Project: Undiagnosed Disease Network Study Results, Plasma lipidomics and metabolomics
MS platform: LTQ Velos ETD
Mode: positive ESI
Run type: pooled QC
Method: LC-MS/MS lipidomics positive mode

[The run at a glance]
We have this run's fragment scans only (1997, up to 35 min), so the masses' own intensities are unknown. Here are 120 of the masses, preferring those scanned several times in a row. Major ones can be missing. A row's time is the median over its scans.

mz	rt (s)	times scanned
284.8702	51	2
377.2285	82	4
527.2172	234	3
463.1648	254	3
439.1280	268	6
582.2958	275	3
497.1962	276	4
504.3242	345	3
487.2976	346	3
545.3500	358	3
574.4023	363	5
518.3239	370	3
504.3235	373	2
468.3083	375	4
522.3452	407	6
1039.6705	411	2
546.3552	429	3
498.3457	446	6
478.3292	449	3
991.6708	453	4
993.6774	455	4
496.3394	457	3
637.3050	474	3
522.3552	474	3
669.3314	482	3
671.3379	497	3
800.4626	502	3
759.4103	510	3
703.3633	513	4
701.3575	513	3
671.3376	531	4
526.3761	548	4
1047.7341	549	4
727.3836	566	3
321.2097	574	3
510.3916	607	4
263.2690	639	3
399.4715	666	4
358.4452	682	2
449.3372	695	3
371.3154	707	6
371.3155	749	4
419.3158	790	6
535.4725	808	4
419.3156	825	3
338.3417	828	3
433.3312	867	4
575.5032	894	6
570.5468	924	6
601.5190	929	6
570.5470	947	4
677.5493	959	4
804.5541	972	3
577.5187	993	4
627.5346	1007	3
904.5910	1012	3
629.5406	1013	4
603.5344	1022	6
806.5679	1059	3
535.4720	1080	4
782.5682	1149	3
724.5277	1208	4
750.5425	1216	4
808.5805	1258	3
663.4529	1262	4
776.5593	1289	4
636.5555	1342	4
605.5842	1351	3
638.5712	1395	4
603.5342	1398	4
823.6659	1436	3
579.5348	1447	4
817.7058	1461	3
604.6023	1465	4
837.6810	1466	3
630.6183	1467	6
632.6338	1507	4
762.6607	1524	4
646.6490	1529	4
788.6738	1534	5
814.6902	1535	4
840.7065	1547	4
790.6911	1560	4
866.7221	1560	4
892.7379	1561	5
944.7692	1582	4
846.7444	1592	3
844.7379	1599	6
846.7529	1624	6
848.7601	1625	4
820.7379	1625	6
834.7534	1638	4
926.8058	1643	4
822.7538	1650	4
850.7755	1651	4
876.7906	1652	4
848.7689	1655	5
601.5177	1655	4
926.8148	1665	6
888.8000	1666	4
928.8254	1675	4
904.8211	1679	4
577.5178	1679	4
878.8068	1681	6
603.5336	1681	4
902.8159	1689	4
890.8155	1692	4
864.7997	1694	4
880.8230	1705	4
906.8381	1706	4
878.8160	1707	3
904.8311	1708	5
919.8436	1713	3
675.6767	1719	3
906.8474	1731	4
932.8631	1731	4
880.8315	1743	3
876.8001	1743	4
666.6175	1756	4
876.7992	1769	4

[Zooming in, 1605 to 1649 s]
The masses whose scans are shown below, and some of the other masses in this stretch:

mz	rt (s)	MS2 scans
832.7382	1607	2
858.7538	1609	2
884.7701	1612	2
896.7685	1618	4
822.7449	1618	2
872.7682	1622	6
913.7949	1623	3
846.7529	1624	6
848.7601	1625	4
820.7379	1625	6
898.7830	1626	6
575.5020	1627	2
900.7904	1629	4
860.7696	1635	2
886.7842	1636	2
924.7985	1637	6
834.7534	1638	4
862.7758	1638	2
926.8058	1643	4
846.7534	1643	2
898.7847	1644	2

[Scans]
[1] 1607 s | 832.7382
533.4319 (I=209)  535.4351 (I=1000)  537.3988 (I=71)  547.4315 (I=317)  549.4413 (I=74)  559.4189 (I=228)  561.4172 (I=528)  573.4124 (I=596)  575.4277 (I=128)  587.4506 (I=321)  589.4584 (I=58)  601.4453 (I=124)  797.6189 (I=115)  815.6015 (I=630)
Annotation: Tentative composition C52H98NO6+.

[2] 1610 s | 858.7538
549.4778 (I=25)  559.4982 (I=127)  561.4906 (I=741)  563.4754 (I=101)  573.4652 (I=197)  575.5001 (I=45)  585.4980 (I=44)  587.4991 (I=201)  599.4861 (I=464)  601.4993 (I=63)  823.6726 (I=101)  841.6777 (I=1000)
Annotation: The ion is C54H100NO6+.

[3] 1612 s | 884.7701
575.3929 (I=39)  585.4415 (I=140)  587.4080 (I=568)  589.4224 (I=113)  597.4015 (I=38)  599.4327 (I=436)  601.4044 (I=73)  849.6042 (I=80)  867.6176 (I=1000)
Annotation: Tentative composition C56H102NO6+. Some main peaks are unassigned, so the spectrum may be mixed.

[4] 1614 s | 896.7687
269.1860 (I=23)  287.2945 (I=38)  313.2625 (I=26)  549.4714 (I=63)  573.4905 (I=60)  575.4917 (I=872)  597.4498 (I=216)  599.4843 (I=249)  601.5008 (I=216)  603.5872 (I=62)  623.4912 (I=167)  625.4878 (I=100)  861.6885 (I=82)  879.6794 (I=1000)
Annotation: The ion is C57H102NO6+.

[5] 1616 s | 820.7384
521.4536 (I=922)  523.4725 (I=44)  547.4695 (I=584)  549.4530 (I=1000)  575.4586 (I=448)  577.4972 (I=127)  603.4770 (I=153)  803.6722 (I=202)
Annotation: The ion is C51H98NO6+. This scan alone may not settle the call.

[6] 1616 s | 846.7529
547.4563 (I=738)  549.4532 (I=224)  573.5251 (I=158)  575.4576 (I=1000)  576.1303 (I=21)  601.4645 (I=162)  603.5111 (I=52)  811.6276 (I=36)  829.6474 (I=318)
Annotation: Tentative composition C53H100NO6+. This scan alone may not settle the call.

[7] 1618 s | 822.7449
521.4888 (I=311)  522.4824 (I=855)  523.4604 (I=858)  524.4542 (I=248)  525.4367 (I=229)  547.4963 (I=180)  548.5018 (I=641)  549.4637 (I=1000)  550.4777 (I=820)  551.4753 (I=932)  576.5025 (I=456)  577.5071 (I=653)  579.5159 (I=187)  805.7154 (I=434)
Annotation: Tentative composition C51H98NO6+. The selected precursor is its M+2 isotope peak.

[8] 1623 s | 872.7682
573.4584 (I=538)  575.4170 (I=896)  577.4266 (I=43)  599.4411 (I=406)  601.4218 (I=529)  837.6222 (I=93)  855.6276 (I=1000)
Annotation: The ion is C55H102NO6+. This scan alone may not settle the call. Some main peaks are unassigned, so the spectrum may be mixed.

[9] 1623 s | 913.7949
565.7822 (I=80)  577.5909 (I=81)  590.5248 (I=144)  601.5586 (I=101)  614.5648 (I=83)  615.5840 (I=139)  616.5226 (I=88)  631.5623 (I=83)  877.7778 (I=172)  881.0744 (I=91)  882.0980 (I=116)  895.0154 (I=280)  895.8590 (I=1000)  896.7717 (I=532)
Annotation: The ion is C57H105N2O6+. This ion alone may not settle the call.

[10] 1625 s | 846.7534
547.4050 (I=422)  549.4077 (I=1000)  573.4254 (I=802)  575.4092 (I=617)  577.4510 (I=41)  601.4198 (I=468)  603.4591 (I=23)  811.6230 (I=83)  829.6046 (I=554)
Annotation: Tentative composition C53H100NO6+. This scan alone may not settle the call. Some main peaks are unassigned, so the spectrum may be mixed.

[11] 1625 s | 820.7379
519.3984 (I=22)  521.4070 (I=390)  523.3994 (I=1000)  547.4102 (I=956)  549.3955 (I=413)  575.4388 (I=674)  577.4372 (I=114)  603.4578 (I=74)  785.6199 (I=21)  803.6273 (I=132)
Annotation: The ion is C51H98NO6+. This scan alone may not settle the call. Some main peaks are unassigned, so the spectrum may be mixed.

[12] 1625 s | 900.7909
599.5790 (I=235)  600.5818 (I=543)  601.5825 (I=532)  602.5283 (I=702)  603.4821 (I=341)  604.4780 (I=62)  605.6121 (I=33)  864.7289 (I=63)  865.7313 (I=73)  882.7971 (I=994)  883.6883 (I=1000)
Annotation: Tentative composition C57H104NO6+. The selected precursor is its M+2 isotope peak.

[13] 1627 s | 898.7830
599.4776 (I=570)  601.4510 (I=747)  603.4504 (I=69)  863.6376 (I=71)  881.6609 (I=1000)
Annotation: The ion is C57H104NO6+. This scan alone may not settle the call. Some main peaks are unassigned, so the spectrum may be mixed.

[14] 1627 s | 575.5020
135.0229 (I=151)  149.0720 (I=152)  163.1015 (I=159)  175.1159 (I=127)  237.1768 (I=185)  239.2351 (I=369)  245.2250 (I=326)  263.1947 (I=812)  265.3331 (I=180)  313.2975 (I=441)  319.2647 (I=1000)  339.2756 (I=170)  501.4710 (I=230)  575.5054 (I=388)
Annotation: Tentative composition C37H67O4+.

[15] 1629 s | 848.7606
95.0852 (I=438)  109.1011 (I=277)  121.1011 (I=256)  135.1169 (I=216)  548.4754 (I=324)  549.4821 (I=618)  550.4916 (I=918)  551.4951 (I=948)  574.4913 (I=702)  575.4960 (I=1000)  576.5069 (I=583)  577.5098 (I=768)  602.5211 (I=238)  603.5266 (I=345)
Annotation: The ion is C53H100NO6+. The selected precursor is its M+2 isotope peak.

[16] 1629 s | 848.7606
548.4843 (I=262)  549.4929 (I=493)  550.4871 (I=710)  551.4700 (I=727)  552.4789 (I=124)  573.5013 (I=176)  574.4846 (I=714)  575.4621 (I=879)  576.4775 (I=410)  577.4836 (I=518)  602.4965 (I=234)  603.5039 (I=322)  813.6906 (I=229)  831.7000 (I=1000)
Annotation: The ion is C53H100NO6+. The selected precursor is its M+2 isotope peak.

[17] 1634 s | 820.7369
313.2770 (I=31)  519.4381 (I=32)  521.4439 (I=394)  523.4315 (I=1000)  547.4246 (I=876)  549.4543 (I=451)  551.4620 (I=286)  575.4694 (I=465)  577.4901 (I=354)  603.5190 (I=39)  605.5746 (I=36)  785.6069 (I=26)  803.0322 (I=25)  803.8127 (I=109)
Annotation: Tentative composition C51H98NO6+. This scan alone may not settle the call.

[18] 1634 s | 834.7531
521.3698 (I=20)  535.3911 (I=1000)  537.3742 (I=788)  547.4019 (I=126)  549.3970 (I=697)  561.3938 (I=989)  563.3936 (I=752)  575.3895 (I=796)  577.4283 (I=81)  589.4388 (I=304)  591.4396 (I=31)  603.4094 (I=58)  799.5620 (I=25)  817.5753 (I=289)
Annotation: The ion is C52H100NO6+. This scan alone may not settle the call. Some main peaks are unassigned, so the spectrum may be mixed.

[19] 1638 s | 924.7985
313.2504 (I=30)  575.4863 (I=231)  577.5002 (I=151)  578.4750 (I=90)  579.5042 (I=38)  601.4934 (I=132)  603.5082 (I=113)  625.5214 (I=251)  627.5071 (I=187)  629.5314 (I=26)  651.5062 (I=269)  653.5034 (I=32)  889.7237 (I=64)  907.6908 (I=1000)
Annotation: Tentative composition C59H106NO6+. Some main peaks are unassigned, so the spectrum may be mixed.

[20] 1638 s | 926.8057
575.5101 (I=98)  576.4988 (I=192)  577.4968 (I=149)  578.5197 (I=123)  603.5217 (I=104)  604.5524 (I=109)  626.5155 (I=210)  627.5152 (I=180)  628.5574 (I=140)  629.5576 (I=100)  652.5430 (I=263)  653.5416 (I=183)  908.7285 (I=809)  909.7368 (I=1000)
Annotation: Tentative composition C59H106NO6+. The selected precursor is its M+2 isotope peak.

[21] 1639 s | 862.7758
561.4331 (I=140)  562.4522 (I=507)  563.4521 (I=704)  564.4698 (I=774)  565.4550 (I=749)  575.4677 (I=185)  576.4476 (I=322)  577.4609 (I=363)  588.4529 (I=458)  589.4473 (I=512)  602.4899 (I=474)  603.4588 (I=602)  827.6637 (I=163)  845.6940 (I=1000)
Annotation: Tentative composition C54H102NO6+. The selected precursor is its M+2 isotope peak.

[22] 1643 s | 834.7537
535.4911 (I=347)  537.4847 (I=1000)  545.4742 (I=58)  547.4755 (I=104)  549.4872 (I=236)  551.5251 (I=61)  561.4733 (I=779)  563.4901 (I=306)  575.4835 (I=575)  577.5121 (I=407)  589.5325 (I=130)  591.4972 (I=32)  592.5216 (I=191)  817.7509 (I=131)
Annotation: The ion is C52H100NO6+.

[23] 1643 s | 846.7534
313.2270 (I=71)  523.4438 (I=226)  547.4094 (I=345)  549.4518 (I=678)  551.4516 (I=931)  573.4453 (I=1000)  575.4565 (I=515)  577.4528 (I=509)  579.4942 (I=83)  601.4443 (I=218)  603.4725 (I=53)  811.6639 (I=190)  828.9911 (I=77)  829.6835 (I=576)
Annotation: The ion is C53H100NO6+. This scan alone may not settle the call. Some main peaks are unassigned, so the spectrum may be mixed.

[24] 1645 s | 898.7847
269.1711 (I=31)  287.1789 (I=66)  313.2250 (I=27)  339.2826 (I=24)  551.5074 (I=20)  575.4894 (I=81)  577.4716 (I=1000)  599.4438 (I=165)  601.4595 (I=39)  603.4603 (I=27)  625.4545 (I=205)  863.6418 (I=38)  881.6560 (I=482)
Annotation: Tentative composition C57H104NO6+.
Fragment ions:
  577.4716 C35H63NO5+•
  287.1789 C22H23+

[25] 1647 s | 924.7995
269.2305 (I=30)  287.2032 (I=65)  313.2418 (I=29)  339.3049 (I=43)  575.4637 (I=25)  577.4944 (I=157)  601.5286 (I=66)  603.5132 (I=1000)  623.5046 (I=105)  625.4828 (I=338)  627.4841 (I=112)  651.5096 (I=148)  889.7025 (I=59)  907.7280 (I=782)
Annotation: Tentative composition C59H106NO6+. Some main peaks are unassigned, so the spectrum may be mixed.

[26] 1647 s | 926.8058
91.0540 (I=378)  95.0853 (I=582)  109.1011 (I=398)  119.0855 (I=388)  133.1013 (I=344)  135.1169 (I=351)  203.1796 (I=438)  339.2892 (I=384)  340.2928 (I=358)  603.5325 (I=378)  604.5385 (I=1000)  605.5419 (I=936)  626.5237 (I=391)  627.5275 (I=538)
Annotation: The ion is C59H106NO6+. The selected precursor is its M+2 isotope peak.

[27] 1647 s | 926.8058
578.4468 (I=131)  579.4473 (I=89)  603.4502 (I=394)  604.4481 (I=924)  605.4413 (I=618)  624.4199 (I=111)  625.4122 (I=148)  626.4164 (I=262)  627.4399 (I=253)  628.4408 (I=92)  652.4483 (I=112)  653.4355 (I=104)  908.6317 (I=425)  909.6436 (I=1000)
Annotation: Tentative composition C59H106NO6+. The selected precursor is its M+2 isotope peak.

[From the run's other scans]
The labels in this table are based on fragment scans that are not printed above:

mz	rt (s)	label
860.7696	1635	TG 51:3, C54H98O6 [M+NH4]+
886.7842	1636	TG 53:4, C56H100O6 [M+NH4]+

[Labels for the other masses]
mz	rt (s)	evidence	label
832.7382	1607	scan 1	tentatively C52H98NO6+
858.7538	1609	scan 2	probably C54H100NO6+
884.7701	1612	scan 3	tentatively C56H102NO6+ (the spectrum may be mixed)
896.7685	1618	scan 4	probably C57H102NO6+
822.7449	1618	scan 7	perhaps an isotope peak of C51H98NO6+
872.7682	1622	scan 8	probably C55H102NO6+ (the spectrum may be mixed)
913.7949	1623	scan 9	probably C57H105N2O6+
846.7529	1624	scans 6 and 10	tentatively C53H100NO6+
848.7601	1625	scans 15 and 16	perhaps an isotope peak of C53H100NO6+
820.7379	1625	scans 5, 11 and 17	probably C51H98NO6+
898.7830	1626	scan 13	probably C57H104NO6+ (the spectrum may be mixed)
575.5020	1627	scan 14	tentatively C37H67O4+
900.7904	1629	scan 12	perhaps an isotope peak of C57H104NO6+
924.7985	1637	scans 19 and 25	tentatively C59H106NO6+ (the spectrum may be mixed)
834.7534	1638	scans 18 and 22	probably C52H100NO6+ (the spectrum may be mixed)
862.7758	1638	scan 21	perhaps an isotope peak of C54H102NO6+
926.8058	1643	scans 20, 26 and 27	perhaps an isotope peak of C59H106NO6+
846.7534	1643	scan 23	probably C53H100NO6+ (the spectrum may be mixed)
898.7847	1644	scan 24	tentatively C57H104NO6+